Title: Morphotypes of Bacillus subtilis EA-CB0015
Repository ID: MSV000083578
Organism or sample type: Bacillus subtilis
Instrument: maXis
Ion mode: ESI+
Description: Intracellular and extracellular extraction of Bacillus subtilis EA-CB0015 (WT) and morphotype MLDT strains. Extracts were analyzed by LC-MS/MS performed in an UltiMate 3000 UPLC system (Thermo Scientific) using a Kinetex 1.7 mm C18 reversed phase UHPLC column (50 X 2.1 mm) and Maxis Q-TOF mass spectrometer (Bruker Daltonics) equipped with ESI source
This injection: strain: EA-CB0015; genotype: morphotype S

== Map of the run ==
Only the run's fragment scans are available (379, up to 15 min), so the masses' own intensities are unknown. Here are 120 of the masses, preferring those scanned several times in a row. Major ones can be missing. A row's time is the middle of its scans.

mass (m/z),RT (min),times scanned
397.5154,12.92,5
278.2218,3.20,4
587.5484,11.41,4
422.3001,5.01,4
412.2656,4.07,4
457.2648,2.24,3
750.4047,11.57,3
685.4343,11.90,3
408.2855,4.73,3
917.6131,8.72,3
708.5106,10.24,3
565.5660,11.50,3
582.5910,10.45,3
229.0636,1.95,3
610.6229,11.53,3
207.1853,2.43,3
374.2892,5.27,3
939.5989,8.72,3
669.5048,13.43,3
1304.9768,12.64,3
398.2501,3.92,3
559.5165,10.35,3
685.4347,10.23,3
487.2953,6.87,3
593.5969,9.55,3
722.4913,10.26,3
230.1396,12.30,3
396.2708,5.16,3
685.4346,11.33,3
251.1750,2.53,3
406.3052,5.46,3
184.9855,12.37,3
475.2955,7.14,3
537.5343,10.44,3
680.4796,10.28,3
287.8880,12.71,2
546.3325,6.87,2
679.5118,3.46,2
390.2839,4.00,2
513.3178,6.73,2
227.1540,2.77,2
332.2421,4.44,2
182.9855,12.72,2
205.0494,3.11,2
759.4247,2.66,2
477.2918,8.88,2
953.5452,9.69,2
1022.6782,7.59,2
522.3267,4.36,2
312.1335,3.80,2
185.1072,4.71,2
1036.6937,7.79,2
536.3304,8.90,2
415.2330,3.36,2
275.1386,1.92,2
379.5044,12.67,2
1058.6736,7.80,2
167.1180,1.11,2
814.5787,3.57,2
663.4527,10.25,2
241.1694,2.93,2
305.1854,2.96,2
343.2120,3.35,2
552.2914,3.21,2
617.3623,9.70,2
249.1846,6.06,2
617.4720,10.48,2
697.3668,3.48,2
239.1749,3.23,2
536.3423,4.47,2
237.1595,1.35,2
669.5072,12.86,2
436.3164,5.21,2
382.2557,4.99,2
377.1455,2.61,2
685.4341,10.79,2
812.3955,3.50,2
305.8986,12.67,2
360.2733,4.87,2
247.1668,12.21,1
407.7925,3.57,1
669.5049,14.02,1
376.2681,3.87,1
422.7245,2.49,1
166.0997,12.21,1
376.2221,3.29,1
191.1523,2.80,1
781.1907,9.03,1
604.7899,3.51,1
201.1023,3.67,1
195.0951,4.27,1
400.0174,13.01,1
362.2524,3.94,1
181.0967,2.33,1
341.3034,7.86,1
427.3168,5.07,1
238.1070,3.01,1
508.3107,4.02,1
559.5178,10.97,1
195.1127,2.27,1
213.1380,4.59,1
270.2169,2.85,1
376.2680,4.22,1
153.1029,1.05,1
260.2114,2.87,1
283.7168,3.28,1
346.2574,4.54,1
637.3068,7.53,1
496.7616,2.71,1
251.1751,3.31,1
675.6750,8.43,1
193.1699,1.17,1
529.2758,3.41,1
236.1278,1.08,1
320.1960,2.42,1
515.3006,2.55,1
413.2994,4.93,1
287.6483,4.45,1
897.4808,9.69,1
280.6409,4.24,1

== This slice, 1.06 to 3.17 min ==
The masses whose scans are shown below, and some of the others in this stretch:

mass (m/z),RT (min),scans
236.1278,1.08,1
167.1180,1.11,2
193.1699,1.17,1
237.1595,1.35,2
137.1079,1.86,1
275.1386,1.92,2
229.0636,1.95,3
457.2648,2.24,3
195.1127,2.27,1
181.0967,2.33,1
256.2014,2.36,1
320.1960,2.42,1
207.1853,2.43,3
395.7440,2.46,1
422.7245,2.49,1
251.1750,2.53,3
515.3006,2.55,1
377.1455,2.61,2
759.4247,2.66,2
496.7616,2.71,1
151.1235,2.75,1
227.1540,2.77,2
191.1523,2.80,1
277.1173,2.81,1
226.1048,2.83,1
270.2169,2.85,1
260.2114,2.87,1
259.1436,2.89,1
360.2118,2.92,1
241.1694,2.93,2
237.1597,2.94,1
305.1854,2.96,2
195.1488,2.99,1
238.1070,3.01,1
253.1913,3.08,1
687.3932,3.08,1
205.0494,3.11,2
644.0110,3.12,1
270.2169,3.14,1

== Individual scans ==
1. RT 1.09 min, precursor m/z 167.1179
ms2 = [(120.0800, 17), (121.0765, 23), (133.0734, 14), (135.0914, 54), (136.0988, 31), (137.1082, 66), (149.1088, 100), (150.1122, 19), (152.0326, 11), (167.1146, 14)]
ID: Likely formula C9H14N2O ([M+H]+, ion C9H15N2O+). Confidence 0.96. Class: Diazines.
Possible structures for C9H14N2O [M+H]+ (probability):
  2-(3,5,6-trimethylpyrazin-2-yl)ethanol, Cc1nc(C)c(CCO)nc1C, p=0.18
  something else, p=0.82
Peaks:
  149.1088 C9H13N2+ loss of H2O
  137.1082 C8H13N2+ loss of CH2O
  135.0914 C8H11N2+ loss of CH4O
  121.0765 C7H9N2+ loss of C2H6O
  120.0800 C8H10N+ loss of CH5NO

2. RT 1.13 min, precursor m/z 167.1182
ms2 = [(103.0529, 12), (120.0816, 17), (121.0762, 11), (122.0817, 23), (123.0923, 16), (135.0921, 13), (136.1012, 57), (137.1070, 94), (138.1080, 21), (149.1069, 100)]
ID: Likely formula C9H14N2O ([M+H]+, ion C9H15N2O+). Confidence 0.97. Class: Diazines.
Possible structures for C9H14N2O [M+H]+ (probability):
  2-(3,5,6-trimethylpyrazin-2-yl)ethanol, Cc1nc(C)c(CCO)nc1C, p=0.18
  something else, p=0.82
Peaks:
  149.1069 C9H13N2+ loss of H2O
  137.1070 C8H13N2+ loss of CH2O
  135.0921 C8H11N2+ loss of CH4O
  123.0923 C7H11N2+ loss of C2H4O
  121.0762 C7H9N2+ loss of C2H6O
  120.0816 C8H10N+ loss of CH5NO

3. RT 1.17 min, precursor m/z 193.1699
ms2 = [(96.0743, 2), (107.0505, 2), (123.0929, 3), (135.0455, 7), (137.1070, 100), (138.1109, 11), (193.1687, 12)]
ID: Composition C12H21N2+; not identified further. Confidence 0.99.
Peaks:
  193.1687 C12H21N2+ precursor
  137.1070 C8H13N2+ loss of C4H8

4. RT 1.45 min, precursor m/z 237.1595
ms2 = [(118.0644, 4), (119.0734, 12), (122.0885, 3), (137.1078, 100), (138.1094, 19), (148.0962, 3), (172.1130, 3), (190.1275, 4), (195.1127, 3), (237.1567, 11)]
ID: Tentative composition C13H21N2O2+. Confidence 0.61.
Peaks:
  137.1078 C8H13N2+ loss of C5H8O2

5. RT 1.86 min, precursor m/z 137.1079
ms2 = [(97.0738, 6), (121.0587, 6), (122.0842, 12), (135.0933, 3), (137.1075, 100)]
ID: Likely formula C8H12N2 ([M+H]+, ion C8H13N2+).

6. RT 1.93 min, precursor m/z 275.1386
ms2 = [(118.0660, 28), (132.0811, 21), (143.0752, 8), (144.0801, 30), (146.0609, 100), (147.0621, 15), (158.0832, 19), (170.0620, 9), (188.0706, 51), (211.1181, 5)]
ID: [M+H]+ of C15H18N2O3; a weak lead is 3-(1H-indol-3-yl)-2-(2-methylpropanamido)propanoic acid, CC(C)C(=O)NC(Cc1c[nH]c2ccccc12)C(=O)O or something close to it. Confidence 0.52.
Peaks:
  188.0706 C11H10NO2+ loss of C4H9NO
  170.0620 C11H8NO+ loss of C4H11NO2
  146.0609 C9H8NO+ loss of C6H11NO2
  144.0801 C10H10N+ loss of C5H9NO3
  132.0811 C9H10N+ loss of C6H9NO3
  118.0660 C8H8N+ loss of C7H11NO3

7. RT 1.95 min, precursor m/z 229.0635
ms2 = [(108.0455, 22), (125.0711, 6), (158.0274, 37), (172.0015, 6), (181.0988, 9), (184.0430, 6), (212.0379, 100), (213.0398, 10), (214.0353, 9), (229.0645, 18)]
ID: Likely formula C9H12N2O3S ([M+H]+, ion C9H13N2O3S+). Confidence 0.86.
Peaks:
  229.0645 C9H13N2O3S+ precursor
  212.0379 C9H10NO3S+ loss of NH3
  184.0430 C8H10NO2S+ loss of CH3NO
  181.0988 C9H13N2O2+ loss of OS
  158.0274 C6H8NO2S+ loss of C3H5NO
  125.0711 C6H9N2O+ loss of C3H4O2S
  108.0455 C6H6NO+ loss of C3H7NO2S

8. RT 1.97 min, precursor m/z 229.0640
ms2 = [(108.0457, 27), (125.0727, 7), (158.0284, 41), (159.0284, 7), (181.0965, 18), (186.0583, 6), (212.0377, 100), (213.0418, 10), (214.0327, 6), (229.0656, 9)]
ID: Likely formula C9H12N2O3S ([M+H]+, ion C9H13N2O3S+). Confidence 0.89.
Peaks:
  229.0656 C9H13N2O3S+ precursor
  212.0377 C9H10NO3S+ loss of NH3
  186.0583 C8H12NO2S+ loss of HNCO
  181.0965 C9H13N2O2+ loss of OS
  158.0284 C6H8NO2S+ loss of C3H5NO
  125.0727 C6H9N2O+ loss of C3H4O2S
  108.0457 C6H6NO+ loss of C3H7NO2S

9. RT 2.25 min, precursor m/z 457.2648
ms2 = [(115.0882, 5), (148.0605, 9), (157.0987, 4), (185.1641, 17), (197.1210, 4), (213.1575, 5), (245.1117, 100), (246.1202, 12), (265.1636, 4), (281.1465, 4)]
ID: Likely formula C21H36N4O7 ([M+H]+, ion C21H37N4O7+). A better scan would help confirm this. Confidence 0.81.
Peaks:
  281.1465 C9H21N4O6+ loss of C12H16O
  185.1641 C10H21N2O+
  157.0987 C7H13N2O2+
  148.0605 C5H10NO4+
  115.0882 C5H11N2O+

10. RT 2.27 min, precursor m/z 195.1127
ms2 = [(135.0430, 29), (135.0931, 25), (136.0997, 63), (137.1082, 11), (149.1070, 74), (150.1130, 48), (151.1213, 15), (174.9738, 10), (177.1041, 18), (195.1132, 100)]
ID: Likely formula C10H14N2O2 ([M+H]+, ion C10H15N2O2+). Confidence 0.94.
Peaks:
  195.1132 C10H15N2O2+ precursor
  177.1041 C10H13N2O+ loss of H2O
  149.1070 C9H13N2+ loss of CH2O2
  137.1082 C8H13N2+ loss of C2H2O2
  135.0931 C8H11N2+ loss of C2H4O2

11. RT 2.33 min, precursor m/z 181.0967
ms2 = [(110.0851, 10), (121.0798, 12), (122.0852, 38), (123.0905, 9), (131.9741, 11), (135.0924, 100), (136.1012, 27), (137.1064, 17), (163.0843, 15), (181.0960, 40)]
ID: Composition C9H13N2O2+; not identified further. Confidence 0.99.
Peaks:
  181.0960 C9H13N2O2+ precursor
  137.1064 C8H13N2+ loss of CO2
  135.0924 C8H11N2+ loss of CH2O2

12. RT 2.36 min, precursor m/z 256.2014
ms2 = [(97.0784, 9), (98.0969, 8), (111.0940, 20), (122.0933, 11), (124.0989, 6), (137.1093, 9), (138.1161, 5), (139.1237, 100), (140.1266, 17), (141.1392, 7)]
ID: Tentative composition C13H26N3O2+. Confidence 0.51.
Peaks:
  141.1392 C8H17N2+ loss of C5H9NO2
  139.1237 C8H15N2+ loss of C5H11NO2
  122.0933 C3H12N3O2+ loss of C10H14
  98.0969 C6H12N+ loss of C7H14N2O2

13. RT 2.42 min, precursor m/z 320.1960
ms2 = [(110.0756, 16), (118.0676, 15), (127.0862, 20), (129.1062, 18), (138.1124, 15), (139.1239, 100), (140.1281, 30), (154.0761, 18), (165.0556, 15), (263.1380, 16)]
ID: Low-mass fragments fit 139.1239 C8H15N2+.

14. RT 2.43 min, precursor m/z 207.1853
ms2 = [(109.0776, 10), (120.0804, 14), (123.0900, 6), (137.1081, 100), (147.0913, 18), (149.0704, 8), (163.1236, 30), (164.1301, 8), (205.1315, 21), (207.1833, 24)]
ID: Likely formula C13H22N2 ([M+H]+, ion C13H23N2+). Confidence 0.82.
Peaks:
  163.1236 C10H15N2+ loss of C3H8
  137.1081 C8H13N2+ loss of C5H10
  120.0804 C8H10N+ loss of C5H13N
  109.0776 C6H9N2+ loss of C7H14

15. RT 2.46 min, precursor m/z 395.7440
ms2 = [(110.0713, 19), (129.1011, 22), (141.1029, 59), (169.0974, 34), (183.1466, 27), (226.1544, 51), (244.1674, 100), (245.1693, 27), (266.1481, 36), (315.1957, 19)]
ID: Unassigned.

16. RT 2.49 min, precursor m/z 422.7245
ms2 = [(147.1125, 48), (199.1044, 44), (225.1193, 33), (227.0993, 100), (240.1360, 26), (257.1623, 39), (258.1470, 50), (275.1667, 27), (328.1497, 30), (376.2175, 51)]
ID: Low-mass fragments fit 147.1125 C6H15N2O2+.

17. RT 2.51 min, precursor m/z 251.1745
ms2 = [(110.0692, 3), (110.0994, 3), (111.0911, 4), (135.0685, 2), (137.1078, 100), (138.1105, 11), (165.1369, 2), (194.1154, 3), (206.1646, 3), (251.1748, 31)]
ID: Tentative composition C14H23N2O2+. Confidence 0.78.
Peaks:
  251.1748 C14H23N2O2+ precursor
  137.1078 C8H13N2+ loss of C6H10O2

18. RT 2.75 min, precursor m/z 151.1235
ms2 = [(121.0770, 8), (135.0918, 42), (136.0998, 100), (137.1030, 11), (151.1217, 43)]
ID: Likely formula C9H14N2 ([M+H]+, ion C9H15N2+). Confidence 0.99. Class: Diazines.
Possible structures for C9H14N2 [M+H]+ (probability):
  2-ethyl-3,5,6-trimethylpyrazine, CCc1nc(C)c(C)nc1C, p=0.15
  3,5-diethyl-2-methylpyrazine, CCc1cnc(C)c(CC)n1, p=0.07
  Diethylmethyl pyrazine, CCc1ncc(C)nc1CC, p=0.06
  2,5-diethyl-3-methylpyrazine, CCc1cnc(CC)c(C)n1, p=0.04
  something else, p=0.68
Peaks:
  151.1217 C9H15N2+ precursor
  135.0918 C8H11N2+ loss of CH4
  121.0770 C7H9N2+ loss of C2H6

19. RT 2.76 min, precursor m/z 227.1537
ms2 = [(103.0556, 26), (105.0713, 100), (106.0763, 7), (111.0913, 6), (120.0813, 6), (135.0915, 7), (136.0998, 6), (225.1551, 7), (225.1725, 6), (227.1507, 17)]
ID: Likely formula C15H18N2 ([M+H]+, ion C15H19N2+). Confidence 0.91.
Peaks:
  135.0915 C8H11N2+ loss of C7H8
  120.0813 C8H10N+ loss of C7H9N
  111.0913 C6H11N2+ loss of C9H8
  105.0713 C8H9+ loss of C7H10N2
  103.0556 C8H7+ loss of C7H12N2

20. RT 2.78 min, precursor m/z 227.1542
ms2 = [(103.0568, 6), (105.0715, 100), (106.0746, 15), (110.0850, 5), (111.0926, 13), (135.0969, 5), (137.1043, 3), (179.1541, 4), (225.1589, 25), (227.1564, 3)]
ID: Likely formula C15H18N2 ([M+H]+, ion C15H19N2+). Confidence 0.80.
Peaks:
  227.1564 C15H19N2+ precursor
  111.0926 C6H11N2+ loss of C9H8
  105.0715 C8H9+ loss of C7H10N2

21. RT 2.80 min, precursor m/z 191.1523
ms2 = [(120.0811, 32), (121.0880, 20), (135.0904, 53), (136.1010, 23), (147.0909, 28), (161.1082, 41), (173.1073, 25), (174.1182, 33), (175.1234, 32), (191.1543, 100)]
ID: Tentative composition C12H19N2+. A better scan would help confirm this. Confidence 0.80.
Peaks:
  191.1543 C12H19N2+ precursor
  175.1234 C11H15N2+ loss of CH4
  161.1082 C10H13N2+ loss of C2H6
  147.0909 C9H11N2+ loss of C3H8
  120.0811 C8H10N+ loss of C4H9N

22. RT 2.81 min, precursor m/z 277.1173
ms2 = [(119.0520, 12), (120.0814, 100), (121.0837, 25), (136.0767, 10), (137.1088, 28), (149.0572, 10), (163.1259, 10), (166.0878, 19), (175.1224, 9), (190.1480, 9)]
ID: Likely formula C14H16N2O4 ([M+H]+, ion C14H17N2O4+). A better scan would help confirm this. Confidence 0.78.
Peaks:
  175.1224 C11H15N2+ loss of C3H2O4
  166.0878 C9H12NO2+ loss of C5H5NO2
  149.0572 C4H9N2O4+ loss of C10H8
  137.1088 C8H13N2+ loss of C6H4O4
  136.0767 C8H10NO+ loss of C6H7NO3
  120.0814 C8H10N+ loss of C6H7NO4

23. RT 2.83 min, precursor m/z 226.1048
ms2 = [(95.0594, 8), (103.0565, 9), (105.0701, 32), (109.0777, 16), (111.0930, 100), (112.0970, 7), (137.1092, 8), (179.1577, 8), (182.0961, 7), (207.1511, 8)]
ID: Unassigned.

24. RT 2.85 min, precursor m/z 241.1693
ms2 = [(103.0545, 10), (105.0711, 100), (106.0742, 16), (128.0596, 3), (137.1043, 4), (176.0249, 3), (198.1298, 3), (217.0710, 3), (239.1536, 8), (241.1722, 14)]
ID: Likely formula C16H20N2 ([M+H]+, ion C16H21N2+). A better scan would help confirm this. Confidence 0.78.
Peaks:
  241.1722 C16H21N2+ precursor
  105.0711 C8H9+ loss of C8H12N2
  103.0545 C8H7+ loss of C8H14N2

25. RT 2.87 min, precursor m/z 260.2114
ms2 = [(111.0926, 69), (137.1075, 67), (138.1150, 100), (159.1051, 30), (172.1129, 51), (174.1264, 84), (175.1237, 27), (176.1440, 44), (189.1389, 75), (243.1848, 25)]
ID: Likely formula C16H25N3 ([M+H]+, ion C16H26N3+). Confidence 0.78.
Peaks:
  243.1848 C16H23N2+ loss of NH3
  189.1389 C12H17N2+ loss of C4H9N
  176.1440 C12H18N+ loss of C4H8N2
  175.1237 C11H15N2+ loss of C5H11N
  172.1129 C12H14N+ loss of C4H12N2
  137.1075 C8H13N2+ loss of C8H13N
  111.0926 C6H11N2+ loss of C10H15N

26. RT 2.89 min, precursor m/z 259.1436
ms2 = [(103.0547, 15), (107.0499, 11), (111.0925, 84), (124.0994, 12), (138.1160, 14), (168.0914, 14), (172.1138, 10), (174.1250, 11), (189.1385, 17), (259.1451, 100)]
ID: Tentative composition C13H20N2NaO2+. Another ion of the same compound would help confirm this. Confidence 0.71.
Peaks:
  259.1451 C13H20N2NaO2+ precursor
  174.1250 C10H17NNa+ loss of C3H3NO2
  172.1138 C12H14N+
  111.0925 C6H11N2+ loss of C7H9NaO2
  107.0499 C7H7O+ loss of C6H13N2NaO
  103.0547 C8H7+ loss of C5H13N2NaO2

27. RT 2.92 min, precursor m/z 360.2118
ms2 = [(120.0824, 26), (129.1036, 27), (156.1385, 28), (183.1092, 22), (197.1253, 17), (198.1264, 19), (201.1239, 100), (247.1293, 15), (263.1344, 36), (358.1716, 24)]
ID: Likely formula C16H29N3O6 ([M+H]+, ion C16H30N3O6+). A better scan would help confirm this. Confidence 0.89.
Possible structures for C16H29N3O6 [M+H]+ (probability):
  Asp-Leu-Leu, CC(C)CC(NC(=O)C(CC(C)C)NC(=O)C(N)CC(=O)O)C(=O)O, p=0.06
  Asp-Ile-Ile, CCC(C)C(NC(=O)C(NC(=O)C(N)CC(=O)O)C(C)CC)C(=O)O, p=0.05
  Asp-Ile-Leu, CCC(C)C(NC(=O)C(N)CC(=O)O)C(=O)NC(CC(C)C)C(=O)O, p=0.03
  Leu-Asp-Leu, CC(C)CC(N)C(=O)NC(CC(=O)O)C(=O)NC(CC(C)C)C(=O)O, p=0.03
  Leu-Asp-Ile, CCC(C)C(NC(=O)C(CC(=O)O)NC(=O)C(N)CC(C)C)C(=O)O, p=0.03
  something else, p=0.80
Peaks:
  247.1293 C10H19N2O5+ loss of C6H11NO
  201.1239 C9H17N2O3+ loss of C7H13NO3
  156.1385 C9H18NO+
  129.1036 C6H13N2O+
  120.0824 C8H10N+

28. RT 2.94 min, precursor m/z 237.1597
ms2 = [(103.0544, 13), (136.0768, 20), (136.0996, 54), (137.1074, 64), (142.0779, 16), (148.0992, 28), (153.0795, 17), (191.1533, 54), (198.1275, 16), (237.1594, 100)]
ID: Likely formula C13H20N2O2 ([M+H]+, ion C13H21N2O2+). Confidence 0.99. Class: Carboxylic acids and derivatives.
Peaks:
  237.1594 C13H21N2O2+ precursor
  191.1533 C12H19N2+ loss of CH2O2
  137.1074 C8H13N2+ loss of C5H8O2
  136.0768 C8H10NO+ loss of C5H11NO
  103.0544 C8H7+ loss of C5H14N2O2

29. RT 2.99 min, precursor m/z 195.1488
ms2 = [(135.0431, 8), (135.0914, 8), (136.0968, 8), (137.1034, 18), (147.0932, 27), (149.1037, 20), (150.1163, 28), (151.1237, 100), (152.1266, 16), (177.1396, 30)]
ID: Composition C11H19N2O+; not identified further. Confidence 0.99.
Peaks:
  177.1396 C11H17N2+ loss of H2O
  151.1237 C9H15N2+ loss of C2H4O
  147.0932 C9H11N2+
  135.0914 C8H11N2+ loss of C3H8O

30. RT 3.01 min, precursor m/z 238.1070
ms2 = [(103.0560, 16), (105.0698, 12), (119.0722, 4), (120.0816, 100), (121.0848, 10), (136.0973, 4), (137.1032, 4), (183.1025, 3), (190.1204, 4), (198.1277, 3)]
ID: Likely formula C12H15NO4 ([M+H]+, ion C12H16NO4+). A better scan would help confirm this. Confidence 0.89.
Peaks:
  120.0816 C8H10N+ loss of C4H6O4
  105.0698 C8H9+ loss of C4H7NO4

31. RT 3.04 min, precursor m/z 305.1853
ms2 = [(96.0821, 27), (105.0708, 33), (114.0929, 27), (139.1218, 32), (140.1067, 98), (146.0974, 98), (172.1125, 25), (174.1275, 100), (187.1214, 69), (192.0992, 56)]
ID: Tentative composition C17H25N2O3+. Another ion of the same compound would help confirm this. Confidence 0.64.
Peaks:
  174.1275 C12H16N+ loss of C5H9NO3
  172.1125 C12H14N+ loss of C5H11NO3
  146.0974 C10H12N+ loss of C7H13NO3
  140.1067 C8H14NO+ loss of C9H11NO2
  114.0929 C6H12NO+ loss of C11H13NO2
  105.0708 C8H9+
  96.0821 C6H10N+

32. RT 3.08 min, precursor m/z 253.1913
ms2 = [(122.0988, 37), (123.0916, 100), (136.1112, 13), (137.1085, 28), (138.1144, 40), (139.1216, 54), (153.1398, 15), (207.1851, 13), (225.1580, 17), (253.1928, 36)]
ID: Neutral losses: CH2O2 to 207.1851. Low-mass fragments fit 153.1398 C9H17N2+, 137.1085 C8H13N2+.

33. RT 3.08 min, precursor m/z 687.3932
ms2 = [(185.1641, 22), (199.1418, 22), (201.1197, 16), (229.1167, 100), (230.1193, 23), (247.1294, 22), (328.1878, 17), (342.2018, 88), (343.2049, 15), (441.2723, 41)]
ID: Likely formula C31H54N6O11 ([M+H]+, ion C31H55N6O11+). A better scan would help confirm this. Confidence 0.86.
Peaks:
  328.1878 C15H26N3O5+
  229.1167 C5H17N4O6+

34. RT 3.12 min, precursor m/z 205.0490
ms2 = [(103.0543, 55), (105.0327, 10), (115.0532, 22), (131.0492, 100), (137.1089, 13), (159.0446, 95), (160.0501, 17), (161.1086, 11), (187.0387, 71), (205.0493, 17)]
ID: Likely formula C11H8O4 ([M+H]+, ion C11H9O4+). Confidence 0.93.
Peaks:
  205.0493 C11H9O4+ precursor
  187.0387 C11H7O3+ loss of H2O
  159.0446 C10H7O2+ loss of CH2O2
  131.0492 C9H7O+ loss of C2H2O3
  115.0532 C9H7+ loss of C2H2O4
  105.0327 C7H5O+ loss of C4H4O3
  103.0543 C8H7+ loss of C3H2O4

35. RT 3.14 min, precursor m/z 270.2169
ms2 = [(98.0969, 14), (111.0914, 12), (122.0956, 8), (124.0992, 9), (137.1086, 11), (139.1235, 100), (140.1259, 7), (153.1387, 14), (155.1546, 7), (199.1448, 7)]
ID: Ion C14H28N3O2+; neutral C14H27N3O2, RDBE 3; structure open.
Peaks:
  199.1448 C10H19N2O2+ loss of C4H9N
  155.1546 C9H19N2+ loss of C5H9NO2
  153.1387 C9H17N2+ loss of C5H11NO2
  139.1235 C8H15N2+ loss of C6H13NO2
  137.1086 C8H13N2+ loss of C6H15NO2
  122.0956 C8H12N+ loss of C6H16N2O2
  111.0914 C6H11N2+ loss of C8H17NO2
  98.0969 C6H12N+ loss of C8H16N2O2

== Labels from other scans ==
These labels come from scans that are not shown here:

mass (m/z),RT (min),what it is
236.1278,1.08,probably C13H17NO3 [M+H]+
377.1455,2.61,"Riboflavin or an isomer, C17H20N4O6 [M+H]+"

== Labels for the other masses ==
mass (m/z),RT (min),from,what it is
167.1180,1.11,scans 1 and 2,probably C9H14N2O [M+H]+
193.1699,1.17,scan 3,C12H21N2+
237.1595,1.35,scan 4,tentatively C13H21N2O2+
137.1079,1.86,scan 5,probably C8H12N2 [M+H]+
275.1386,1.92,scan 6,"tentatively 3-(1H-indol-3-yl)-2-(2-methylpropanamido)propanoic acid or an isomer, C15H18N2O3 [M+H]+"
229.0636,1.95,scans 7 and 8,probably C9H12N2O3S [M+H]+
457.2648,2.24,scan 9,probably C21H36N4O7 [M+H]+
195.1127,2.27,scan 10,probably C10H14N2O2 [M+H]+
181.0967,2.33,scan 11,C9H13N2O2+
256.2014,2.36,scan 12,tentatively C13H26N3O2+
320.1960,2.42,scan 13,unknown
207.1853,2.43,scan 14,probably C13H22N2 [M+H]+
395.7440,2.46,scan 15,unknown
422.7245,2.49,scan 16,unknown
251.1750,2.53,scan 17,tentatively C14H23N2O2+
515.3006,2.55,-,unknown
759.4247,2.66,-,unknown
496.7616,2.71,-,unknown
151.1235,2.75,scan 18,probably C9H14N2 [M+H]+
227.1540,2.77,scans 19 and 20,probably C15H18N2 [M+H]+
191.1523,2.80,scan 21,tentatively C12H19N2+
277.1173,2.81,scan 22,probably C14H16N2O4 [M+H]+
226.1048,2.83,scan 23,unknown
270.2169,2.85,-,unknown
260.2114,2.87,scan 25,probably C16H25N3 [M+H]+
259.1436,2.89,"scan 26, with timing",probably [M+Na]+ of the molecule that gives 237.1597 (C13H20N2O2)
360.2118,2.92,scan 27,probably C16H29N3O6 [M+H]+
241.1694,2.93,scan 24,probably C16H20N2 [M+H]+
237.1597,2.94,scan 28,probably C13H20N2O2 [M+H]+
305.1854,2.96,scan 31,tentatively C17H25N2O3+
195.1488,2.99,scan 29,C11H19N2O+
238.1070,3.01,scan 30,probably C12H15NO4 [M+H]+
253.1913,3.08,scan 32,unknown
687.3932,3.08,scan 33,probably C31H54N6O11 [M+H]+
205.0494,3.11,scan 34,probably C11H8O4 [M+H]+
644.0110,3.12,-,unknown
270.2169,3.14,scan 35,C14H28N3O2+

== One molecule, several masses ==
- At 2.94 min, 2 masses probably come from one molecule, C13H20N2O2: 237.1597 [M+H]+ and 259.1436 [M+Na]+.